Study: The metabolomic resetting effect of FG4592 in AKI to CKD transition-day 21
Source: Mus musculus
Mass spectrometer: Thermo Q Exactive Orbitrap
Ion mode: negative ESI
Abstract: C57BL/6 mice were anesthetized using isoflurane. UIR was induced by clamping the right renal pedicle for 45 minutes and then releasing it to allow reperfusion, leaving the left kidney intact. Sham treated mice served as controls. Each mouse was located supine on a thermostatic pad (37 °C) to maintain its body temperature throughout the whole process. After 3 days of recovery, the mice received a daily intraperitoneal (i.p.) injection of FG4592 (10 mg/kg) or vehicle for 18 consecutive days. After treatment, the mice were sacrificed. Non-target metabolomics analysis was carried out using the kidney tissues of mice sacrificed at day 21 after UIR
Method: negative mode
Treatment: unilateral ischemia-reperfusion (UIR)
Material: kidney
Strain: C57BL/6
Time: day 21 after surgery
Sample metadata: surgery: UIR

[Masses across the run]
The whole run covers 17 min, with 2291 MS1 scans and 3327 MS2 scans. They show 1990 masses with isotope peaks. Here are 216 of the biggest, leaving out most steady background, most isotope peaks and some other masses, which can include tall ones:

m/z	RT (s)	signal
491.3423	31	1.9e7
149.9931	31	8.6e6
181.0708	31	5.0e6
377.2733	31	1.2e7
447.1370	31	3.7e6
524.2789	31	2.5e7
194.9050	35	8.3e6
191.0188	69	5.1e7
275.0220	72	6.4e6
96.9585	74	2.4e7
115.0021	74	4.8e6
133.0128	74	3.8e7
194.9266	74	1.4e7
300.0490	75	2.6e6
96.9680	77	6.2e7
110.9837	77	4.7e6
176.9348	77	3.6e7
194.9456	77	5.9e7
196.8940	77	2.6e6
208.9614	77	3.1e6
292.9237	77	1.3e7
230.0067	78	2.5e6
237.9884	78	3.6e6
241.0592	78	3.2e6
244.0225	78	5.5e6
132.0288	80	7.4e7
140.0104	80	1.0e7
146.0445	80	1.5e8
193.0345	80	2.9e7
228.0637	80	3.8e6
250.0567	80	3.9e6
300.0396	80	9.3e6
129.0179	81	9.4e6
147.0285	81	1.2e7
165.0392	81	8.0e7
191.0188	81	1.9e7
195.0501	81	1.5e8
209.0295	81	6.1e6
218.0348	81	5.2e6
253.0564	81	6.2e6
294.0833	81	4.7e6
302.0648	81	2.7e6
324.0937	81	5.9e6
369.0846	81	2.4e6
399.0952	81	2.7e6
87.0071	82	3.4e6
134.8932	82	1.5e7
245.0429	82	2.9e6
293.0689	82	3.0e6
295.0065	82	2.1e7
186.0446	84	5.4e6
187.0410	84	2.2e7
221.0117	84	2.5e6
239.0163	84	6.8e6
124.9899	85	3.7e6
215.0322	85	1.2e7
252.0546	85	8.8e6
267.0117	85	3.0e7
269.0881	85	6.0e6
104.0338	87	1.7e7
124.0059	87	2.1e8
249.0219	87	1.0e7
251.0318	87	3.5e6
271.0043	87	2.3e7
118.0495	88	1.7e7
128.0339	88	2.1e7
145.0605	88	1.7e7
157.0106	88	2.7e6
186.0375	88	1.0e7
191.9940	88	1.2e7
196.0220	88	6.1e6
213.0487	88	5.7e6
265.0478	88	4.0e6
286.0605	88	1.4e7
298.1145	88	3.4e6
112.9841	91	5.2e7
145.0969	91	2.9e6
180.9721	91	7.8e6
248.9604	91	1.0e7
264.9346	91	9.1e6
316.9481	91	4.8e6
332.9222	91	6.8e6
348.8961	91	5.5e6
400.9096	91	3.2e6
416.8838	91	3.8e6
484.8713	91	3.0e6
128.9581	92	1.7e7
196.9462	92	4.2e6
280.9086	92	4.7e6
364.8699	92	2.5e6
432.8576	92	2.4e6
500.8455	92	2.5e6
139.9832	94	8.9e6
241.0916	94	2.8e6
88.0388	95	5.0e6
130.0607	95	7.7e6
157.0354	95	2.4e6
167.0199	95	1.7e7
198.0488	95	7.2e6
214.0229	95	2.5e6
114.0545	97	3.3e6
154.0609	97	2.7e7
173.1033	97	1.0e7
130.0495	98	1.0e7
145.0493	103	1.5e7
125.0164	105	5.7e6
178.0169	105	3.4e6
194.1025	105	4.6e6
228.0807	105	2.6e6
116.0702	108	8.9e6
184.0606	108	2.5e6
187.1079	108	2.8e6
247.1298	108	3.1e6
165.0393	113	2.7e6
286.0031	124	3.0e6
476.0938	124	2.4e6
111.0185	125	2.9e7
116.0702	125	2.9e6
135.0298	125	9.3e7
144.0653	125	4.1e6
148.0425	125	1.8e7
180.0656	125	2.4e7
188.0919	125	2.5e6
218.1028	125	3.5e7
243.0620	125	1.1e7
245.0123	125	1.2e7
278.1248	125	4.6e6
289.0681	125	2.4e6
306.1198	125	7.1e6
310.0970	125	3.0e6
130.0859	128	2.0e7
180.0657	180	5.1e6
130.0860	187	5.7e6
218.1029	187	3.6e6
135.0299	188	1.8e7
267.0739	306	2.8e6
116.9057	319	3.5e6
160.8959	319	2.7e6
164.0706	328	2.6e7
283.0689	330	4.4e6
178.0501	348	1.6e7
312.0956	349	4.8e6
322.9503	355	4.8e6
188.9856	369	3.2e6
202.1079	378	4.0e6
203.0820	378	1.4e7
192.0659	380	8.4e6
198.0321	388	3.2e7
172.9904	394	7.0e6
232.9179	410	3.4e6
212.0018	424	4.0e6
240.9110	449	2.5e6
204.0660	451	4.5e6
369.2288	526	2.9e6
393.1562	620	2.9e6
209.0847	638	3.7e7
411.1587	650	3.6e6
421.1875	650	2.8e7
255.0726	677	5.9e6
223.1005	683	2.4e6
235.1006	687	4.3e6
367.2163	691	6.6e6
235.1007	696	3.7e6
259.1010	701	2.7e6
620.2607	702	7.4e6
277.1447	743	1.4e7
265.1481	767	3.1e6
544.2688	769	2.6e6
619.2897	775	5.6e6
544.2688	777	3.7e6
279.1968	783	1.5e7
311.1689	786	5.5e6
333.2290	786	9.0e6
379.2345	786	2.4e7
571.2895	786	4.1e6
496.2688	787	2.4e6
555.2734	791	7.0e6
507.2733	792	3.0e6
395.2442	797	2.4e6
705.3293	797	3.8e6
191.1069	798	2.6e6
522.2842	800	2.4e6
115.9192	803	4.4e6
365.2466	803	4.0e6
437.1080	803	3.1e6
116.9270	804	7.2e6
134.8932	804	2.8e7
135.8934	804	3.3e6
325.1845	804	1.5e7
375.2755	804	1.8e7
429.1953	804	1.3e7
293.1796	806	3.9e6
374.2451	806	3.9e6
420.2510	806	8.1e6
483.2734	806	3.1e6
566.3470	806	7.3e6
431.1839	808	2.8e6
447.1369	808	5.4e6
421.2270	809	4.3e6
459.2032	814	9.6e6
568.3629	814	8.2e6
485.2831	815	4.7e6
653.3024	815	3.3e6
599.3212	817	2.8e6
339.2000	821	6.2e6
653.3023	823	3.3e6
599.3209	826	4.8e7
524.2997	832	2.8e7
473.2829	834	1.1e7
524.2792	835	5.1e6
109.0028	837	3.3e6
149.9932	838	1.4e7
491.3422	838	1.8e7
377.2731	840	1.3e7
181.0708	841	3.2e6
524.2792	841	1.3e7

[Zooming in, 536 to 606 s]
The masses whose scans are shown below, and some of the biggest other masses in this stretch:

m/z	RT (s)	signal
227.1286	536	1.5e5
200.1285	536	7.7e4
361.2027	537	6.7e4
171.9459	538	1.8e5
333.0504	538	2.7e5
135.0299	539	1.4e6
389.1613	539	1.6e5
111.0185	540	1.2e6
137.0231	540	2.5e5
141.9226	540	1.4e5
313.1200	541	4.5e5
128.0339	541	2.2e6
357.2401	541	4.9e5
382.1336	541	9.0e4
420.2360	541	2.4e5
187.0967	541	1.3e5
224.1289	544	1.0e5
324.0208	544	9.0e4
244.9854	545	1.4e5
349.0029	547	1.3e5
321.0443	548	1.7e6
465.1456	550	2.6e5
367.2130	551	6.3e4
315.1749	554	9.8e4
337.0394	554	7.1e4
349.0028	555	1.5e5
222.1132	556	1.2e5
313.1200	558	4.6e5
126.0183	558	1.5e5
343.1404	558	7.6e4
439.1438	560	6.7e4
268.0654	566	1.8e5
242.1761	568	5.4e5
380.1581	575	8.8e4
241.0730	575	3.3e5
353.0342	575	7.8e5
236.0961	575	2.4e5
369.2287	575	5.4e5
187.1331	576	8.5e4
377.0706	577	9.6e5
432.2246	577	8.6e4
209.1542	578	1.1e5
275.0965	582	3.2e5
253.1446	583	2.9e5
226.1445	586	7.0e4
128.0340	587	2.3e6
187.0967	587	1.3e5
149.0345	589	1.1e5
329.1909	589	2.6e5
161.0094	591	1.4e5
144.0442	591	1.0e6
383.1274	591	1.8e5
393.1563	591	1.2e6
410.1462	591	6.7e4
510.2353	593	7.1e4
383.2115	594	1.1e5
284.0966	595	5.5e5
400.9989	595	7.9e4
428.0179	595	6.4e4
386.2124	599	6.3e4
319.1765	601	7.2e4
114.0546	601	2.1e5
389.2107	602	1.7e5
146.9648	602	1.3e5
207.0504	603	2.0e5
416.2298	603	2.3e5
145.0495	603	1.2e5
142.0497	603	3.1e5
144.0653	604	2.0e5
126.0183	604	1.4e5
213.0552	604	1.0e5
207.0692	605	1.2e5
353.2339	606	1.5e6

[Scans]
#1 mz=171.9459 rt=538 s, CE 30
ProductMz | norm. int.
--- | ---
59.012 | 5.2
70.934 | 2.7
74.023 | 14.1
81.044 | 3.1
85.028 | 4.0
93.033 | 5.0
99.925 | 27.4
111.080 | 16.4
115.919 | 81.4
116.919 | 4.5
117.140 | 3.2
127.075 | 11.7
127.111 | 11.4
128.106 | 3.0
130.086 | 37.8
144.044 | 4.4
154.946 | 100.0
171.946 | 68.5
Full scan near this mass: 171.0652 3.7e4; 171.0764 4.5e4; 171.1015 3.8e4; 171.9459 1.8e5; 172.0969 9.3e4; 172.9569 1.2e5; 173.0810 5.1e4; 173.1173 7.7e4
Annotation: No annotation.

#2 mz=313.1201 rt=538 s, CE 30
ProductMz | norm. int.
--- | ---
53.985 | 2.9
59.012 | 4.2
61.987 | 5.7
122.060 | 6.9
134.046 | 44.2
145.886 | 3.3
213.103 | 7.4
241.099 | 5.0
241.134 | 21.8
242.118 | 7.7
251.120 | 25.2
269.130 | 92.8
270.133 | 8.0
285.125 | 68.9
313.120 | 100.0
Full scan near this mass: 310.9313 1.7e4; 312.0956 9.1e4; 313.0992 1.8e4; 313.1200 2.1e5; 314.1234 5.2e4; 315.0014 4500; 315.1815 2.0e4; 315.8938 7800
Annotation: Neutral losses: CO to 285.125, CO2 to 269.130. Tentative formulas, best first: C14H21N2O4S- 0.21.

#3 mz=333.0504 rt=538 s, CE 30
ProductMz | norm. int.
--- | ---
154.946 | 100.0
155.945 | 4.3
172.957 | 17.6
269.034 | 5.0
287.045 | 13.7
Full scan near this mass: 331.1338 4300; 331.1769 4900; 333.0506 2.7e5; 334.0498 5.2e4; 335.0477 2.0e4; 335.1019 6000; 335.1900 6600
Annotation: Likely inorganic or metal-containing ion. Estimated probability 0.80.

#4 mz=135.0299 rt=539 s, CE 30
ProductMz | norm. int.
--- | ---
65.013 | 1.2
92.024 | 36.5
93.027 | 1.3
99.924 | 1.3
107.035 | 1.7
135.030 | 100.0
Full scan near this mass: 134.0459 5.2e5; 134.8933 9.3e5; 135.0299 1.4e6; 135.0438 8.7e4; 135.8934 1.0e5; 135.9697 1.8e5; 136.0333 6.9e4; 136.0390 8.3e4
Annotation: Neutral losses: HNCO to 92.024. Composition C5H3N4O-; not identified further. A better scan would help confirm this. Estimated probability 0.90.

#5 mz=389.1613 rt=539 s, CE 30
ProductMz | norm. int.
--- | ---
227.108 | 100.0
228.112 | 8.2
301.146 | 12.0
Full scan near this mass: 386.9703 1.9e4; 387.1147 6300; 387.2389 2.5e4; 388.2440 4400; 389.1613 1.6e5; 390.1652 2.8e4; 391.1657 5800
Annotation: Neutral losses: C6H10O5 to 227.108. Tentative formulas, best first: C20H26N2O4P- 0.40; C22H21N4O3- 0.17.

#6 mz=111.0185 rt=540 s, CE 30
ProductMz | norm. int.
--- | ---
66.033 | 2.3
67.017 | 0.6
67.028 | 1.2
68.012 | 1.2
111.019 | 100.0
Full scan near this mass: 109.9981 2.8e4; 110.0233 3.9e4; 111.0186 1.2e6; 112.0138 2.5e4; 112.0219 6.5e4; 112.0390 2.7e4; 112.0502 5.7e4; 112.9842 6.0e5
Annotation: Neutral losses: HNCO to 68.012, CO2 to 67.028. Likely formula C4H4N2O2 ([M-H]-, ion C4H3N2O2-).

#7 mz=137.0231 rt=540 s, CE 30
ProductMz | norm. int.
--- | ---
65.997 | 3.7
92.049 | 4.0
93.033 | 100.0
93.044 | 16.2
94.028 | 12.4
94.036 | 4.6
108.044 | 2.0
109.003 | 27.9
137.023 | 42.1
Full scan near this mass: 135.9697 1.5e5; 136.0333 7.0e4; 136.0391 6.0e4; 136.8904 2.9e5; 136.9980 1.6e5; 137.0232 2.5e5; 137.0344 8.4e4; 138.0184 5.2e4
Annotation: Neutral losses: CO2 to 93.033. Tentative formulas, best first: C7H5O3- 0.74. The first would be C7H6O3 as [M-H]-. The spectrum may be mixed.

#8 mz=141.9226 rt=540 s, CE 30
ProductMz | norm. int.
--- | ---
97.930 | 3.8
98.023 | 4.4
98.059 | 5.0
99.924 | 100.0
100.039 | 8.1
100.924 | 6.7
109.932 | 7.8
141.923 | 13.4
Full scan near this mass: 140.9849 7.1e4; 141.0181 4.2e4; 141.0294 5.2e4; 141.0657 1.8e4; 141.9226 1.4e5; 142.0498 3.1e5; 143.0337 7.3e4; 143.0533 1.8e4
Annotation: Likely inorganic or metal-containing ion. A better scan would help confirm this. Estimated probability 0.75. The spectrum may be mixed.

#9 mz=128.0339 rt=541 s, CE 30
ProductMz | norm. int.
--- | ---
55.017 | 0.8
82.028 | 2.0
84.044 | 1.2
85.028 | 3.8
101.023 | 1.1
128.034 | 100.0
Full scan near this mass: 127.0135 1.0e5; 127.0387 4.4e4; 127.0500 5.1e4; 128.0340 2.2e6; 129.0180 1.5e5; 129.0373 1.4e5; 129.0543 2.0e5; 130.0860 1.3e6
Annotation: Neutral losses: HCN to 101.023, HNCO to 85.028, CO2 to 84.044, CH2O2 to 82.028. Composition C5H6NO3-; not identified further. A better scan would help confirm this. Estimated probability 0.90.

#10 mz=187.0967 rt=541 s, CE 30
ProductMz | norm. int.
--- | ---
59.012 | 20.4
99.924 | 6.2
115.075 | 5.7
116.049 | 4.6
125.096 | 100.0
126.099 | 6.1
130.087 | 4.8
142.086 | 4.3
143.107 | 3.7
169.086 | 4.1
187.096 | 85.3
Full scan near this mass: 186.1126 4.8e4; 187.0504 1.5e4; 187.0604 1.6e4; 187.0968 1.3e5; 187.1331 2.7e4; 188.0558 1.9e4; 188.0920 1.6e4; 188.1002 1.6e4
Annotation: [M-H]- of C9H16O4; best candidate, uncertain: Azelaic acid, O=C(O)CCCCCCCC(=O)O. Estimated probability 0.53. Class: Fatty Acyls.
Structure candidates for C9H16O4 [M-H]-, most likely first:
Azelaic acid, O=C(O)CCCCCCCC(=O)O (0.53)
3-ethylheptanedioic acid, CCC(CCCC(=O)O)CC(=O)O (0.06)
3,4-dimethylheptanedioic acid, CC(CCC(=O)O)C(C)CC(=O)O (0.05)
other (0.36)

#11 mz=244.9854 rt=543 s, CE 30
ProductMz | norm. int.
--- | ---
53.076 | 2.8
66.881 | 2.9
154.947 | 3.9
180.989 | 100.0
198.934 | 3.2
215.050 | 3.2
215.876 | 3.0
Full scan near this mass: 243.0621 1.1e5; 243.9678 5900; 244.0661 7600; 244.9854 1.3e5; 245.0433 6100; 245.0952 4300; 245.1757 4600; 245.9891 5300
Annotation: Tentative formulas, best first: C8H6O7P- 0.22.

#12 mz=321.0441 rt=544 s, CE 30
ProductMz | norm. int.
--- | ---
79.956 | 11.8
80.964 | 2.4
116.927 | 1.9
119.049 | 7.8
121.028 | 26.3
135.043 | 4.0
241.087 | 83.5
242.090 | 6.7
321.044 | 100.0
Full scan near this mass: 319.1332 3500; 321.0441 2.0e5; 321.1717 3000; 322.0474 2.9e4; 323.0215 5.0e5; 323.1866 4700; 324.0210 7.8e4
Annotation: Likely formula C15H14O6S ([M-H]-, ion C15H13O6S-). Estimated probability 0.99.
Structure candidates for C15H14O6S [M-H]-, most likely first:
O=S(=O)(O)Oc1ccc(C2COc3cc(O)ccc3C2)cc1 (0.44)
O=S(=O)(O)Oc1ccc2c(c1)OCC(c1ccc(O)cc1)C2 (in silico) (0.03)
other (0.53)

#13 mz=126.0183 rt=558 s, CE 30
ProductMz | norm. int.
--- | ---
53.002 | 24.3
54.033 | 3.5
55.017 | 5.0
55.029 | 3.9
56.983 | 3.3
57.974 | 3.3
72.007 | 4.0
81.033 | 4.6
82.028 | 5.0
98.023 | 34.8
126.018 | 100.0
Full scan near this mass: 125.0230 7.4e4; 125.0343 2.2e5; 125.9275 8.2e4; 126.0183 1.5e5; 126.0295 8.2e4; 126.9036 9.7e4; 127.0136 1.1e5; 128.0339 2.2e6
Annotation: Neutral losses: CO to 98.023. Likely formula C5H5NO3 ([M-H]-, ion C5H4NO3-). Estimated probability 0.76. The spectrum may be mixed.

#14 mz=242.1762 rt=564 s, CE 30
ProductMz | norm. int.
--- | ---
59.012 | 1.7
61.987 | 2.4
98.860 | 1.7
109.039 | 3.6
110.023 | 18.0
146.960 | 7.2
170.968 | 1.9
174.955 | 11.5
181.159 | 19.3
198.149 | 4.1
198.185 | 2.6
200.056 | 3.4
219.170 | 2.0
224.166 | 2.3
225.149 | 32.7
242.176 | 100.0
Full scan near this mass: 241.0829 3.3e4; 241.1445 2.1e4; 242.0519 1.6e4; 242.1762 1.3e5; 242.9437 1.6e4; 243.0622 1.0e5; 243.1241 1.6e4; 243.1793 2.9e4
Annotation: Peaks explained: 225.149 C13H21O3-, 198.185 C12H24NO-, 198.149 C11H20NO2-, 181.159 C12H21O-, 110.023 C5H4NO2-, 59.012 C2H3O2-. Likely formula C13H25NO3 ([M-H]-, ion C13H24NO3-). Estimated probability 0.95. Class: Fatty Acyls.
Structure candidates for C13H25NO3 [M-H]-, most likely first:
13-amino-13-oxotridecanoic acid, NC(=O)CCCCCCCCCCCC(=O)O (in silico) (0.19)
other (0.81)

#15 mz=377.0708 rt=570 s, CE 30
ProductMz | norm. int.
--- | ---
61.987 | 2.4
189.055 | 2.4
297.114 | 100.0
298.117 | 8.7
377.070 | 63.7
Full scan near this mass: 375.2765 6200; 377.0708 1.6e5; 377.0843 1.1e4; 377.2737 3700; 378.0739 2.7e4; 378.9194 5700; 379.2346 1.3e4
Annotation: Neutral losses: SO3 to 297.114. Composition C18H17O7S-; not identified further. A better scan would help confirm this.

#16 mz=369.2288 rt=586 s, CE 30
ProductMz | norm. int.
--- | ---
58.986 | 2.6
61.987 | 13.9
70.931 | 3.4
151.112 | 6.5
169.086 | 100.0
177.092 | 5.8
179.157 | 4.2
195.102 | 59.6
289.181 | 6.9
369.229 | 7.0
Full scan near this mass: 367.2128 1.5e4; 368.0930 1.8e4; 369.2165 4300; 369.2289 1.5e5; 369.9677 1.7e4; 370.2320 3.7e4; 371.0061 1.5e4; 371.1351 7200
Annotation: C20H34O6, seen as [M-H]-. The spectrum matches TXB2, C(=O)(O)CCCC=CCC1C(O)CC(O)OC1C=CC(O)CCCCC (MSI level 2). Class: Lipids and lipid-like molecules > Fatty Acyls.

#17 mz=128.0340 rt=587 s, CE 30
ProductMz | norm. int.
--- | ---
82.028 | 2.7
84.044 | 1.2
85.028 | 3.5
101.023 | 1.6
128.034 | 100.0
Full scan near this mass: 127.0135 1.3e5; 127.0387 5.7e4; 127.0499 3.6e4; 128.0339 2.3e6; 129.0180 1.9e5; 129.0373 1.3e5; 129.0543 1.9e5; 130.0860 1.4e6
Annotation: Neutral losses: HCN to 101.023, HNCO to 85.028, CO2 to 84.044, CH2O2 to 82.028. Tentative composition C5H6NO3-. A better scan would help confirm this. Estimated probability 0.88.

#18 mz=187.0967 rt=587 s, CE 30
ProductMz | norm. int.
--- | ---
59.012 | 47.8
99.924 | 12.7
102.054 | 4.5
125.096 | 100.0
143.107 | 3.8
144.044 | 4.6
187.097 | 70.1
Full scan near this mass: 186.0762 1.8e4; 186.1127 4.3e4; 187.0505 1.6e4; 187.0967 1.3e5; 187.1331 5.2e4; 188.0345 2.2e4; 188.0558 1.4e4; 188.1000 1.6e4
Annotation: [M-H]- of C9H16O4; best candidate, uncertain: Azelaic acid, O=C(O)CCCCCCCC(=O)O. Estimated probability 0.54. Class: Fatty Acyls.
Structure candidates for C9H16O4 [M-H]-, most likely first:
Azelaic acid, O=C(O)CCCCCCCC(=O)O (0.54)
3-ethylheptanedioic acid, CCC(CCCC(=O)O)CC(=O)O (0.06)
3,4-dimethylheptanedioic acid, CC(CCC(=O)O)C(C)CC(=O)O (0.05)
other (0.35)

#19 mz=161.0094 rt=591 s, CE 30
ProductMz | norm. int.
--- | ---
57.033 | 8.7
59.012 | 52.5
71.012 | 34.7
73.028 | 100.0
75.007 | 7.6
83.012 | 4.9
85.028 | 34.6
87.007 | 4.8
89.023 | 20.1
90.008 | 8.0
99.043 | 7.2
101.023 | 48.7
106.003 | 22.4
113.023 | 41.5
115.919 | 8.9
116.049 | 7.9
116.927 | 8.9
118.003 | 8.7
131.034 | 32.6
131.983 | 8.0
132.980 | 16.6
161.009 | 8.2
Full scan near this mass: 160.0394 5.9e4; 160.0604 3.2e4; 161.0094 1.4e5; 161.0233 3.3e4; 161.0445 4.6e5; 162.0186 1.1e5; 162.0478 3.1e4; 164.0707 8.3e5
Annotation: Small ions: 89.023 C3H5O3-, 73.028 C3H5O2-, 71.012 C3H3O2-, 59.012 C2H3O2-, 57.033 C3H5O-. Possible markers: 89.023 (lactate). Tentative formulas, best first: C5H5O6- 0.56. The spectrum may be mixed.

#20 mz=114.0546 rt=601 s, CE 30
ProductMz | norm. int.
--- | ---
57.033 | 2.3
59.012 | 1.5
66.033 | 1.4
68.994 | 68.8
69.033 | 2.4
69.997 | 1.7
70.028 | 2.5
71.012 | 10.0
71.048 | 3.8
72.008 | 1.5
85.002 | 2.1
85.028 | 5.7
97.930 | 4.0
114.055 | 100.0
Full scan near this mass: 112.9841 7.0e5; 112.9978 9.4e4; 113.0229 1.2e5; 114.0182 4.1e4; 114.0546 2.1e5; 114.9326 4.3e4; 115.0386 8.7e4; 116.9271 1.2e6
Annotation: Likely formula C5H9NO2 ([M-H]-, ion C5H8NO2-).

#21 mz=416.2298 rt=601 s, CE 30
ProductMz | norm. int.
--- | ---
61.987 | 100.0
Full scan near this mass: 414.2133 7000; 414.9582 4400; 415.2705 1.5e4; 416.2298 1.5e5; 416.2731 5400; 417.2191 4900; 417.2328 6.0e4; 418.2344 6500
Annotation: Tentative formulas, best first: C17H40NO6P2- 0.08.

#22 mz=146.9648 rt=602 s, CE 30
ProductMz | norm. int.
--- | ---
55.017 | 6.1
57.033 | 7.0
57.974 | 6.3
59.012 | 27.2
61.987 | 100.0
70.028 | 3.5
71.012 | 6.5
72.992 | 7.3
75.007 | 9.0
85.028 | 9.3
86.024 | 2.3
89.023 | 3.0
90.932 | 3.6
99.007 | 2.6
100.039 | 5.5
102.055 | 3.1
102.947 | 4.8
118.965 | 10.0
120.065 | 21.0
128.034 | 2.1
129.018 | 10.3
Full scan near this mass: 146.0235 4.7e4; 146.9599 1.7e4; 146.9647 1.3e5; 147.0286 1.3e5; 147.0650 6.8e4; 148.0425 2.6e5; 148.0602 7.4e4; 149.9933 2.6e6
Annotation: Unassigned. The spectrum may be mixed.

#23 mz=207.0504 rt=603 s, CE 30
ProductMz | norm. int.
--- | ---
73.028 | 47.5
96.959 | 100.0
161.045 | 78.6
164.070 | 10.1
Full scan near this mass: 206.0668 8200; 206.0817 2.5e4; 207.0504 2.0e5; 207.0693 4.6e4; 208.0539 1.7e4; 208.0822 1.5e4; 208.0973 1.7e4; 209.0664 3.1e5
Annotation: Neutral losses: CH2O2 to 161.045. Fragment formulas: 161.045 C6H9O5-, 73.028 C3H5O2-. Composition C7H11O7-; not identified further. Estimated probability 0.99.

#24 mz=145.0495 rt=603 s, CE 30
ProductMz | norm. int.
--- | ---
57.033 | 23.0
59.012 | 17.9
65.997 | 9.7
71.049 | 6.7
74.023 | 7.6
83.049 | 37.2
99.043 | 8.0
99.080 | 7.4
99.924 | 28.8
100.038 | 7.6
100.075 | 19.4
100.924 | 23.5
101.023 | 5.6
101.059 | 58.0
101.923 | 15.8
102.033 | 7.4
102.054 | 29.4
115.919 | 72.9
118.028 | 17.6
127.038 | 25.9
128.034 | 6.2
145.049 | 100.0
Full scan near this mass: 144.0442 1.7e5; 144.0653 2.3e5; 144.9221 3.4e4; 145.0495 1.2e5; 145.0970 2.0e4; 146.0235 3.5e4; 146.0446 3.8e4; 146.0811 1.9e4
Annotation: Neutral losses: H2O to 127.038, CO2 to 101.059, CH2O2 to 99.043. Assigned product ions: 101.059 C5H9O2-, 83.049 C5H7O-. Composition C6H9O4-; not identified further.

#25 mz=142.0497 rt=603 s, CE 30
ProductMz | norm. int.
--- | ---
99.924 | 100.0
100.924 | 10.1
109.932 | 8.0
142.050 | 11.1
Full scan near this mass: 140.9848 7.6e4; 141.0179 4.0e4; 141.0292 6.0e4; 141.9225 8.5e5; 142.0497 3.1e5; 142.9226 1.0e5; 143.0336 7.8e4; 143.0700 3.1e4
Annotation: Likely inorganic or metal-containing ion. Estimated probability 0.80. The spectrum may be mixed.

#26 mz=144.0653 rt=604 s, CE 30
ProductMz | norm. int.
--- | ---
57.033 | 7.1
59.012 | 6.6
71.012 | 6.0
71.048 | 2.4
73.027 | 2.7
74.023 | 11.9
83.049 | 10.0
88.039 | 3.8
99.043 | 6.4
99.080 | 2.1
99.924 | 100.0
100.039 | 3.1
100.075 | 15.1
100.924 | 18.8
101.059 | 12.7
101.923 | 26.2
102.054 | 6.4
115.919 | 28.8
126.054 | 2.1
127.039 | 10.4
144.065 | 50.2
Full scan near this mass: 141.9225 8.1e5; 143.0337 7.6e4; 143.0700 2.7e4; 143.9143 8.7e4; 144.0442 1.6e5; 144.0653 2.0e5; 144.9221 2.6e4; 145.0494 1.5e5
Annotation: Fragment formulas: 101.059 C5H9O2-, 100.075 C5H10NO-. Composition C6H10NO3-; not identified further. The spectrum may be mixed.

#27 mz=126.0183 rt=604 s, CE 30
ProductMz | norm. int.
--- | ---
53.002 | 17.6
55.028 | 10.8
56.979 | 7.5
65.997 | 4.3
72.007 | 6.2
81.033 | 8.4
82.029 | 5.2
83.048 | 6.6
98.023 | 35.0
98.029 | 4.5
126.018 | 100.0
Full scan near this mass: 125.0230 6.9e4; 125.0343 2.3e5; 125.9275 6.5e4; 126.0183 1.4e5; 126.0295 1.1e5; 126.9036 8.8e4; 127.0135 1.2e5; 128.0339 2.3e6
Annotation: Composition C5H4NO3-; not identified further. Estimated probability 0.90.

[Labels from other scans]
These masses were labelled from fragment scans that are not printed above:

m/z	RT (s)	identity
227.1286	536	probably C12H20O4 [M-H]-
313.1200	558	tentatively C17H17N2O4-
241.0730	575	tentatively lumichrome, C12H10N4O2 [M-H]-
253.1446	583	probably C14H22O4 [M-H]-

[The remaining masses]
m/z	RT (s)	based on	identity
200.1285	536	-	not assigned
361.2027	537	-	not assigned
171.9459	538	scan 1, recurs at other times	not assigned (perhaps background, or a peak's tail)
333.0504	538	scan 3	probably an inorganic or metal-containing ion
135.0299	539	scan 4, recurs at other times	probably C5H3N4O- (perhaps background, or a peak's tail)
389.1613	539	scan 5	not assigned
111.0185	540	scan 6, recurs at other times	probably C4H4N2O2 [M-H]- (perhaps background, or a peak's tail)
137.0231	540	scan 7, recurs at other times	not assigned (perhaps background, or a peak's tail)
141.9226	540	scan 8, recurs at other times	probably an inorganic or metal-containing ion (perhaps background, or a peak's tail)
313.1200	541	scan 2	not assigned
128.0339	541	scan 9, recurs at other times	probably C5H6NO3- (perhaps background, or a peak's tail)
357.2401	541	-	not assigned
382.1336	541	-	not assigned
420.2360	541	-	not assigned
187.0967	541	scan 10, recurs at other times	tentatively Azelaic acid, C9H16O4 [M-H]- (perhaps background, or a peak's tail)
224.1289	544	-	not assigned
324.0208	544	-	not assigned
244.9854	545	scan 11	not assigned
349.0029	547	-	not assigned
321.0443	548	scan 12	probably C15H14O6S [M-H]-
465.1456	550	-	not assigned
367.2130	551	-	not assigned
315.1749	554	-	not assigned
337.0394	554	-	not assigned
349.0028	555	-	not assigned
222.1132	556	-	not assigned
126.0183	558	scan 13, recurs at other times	probably C5H5NO3 [M-H]- (the spectrum may be mixed) (perhaps background, or a peak's tail)
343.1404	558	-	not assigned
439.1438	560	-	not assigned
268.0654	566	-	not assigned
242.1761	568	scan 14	probably C13H25NO3 [M-H]-
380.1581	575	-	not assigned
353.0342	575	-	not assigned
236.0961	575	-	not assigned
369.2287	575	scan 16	putatively TXB2, C20H34O6 [M-H]-
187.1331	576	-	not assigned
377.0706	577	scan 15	probably C18H17O7S-
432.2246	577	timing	probably [M+NO3]- of the molecule that gives 369.2287 (putatively TXB2)
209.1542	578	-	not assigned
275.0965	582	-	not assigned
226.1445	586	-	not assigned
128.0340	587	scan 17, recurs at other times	tentatively C5H6NO3- (perhaps background, or a peak's tail)
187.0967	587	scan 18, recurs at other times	tentatively Azelaic acid, C9H16O4 [M-H]- (perhaps background, or a peak's tail)
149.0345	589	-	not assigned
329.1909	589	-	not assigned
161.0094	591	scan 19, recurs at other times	not assigned (perhaps background, or a peak's tail)
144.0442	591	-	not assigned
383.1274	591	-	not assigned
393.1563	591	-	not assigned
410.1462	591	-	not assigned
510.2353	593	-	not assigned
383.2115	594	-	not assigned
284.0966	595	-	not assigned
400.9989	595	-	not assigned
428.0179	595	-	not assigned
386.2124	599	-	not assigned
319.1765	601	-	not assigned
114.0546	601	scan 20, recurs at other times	probably C5H9NO2 [M-H]- (perhaps background, or a peak's tail)
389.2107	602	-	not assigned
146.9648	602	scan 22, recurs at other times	not assigned (perhaps background, or a peak's tail)
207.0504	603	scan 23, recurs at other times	C7H11O7- (perhaps background, or a peak's tail)
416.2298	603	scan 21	not assigned
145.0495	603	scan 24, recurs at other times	probably C6H9O4- (perhaps background, or a peak's tail)
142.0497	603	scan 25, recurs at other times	probably an inorganic or metal-containing ion (perhaps background, or a peak's tail)
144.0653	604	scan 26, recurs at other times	probably C6H10NO3- (the spectrum may be mixed) (perhaps background, or a peak's tail)
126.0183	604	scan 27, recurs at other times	C5H4NO3- (perhaps background, or a peak's tail)
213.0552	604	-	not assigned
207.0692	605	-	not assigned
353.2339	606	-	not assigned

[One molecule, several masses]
- At 575 s, 2 masses probably come from one molecule, putatively TXB2 (C20H34O6): 369.2287 [M-H]- and 432.2246 [M+NO3]-.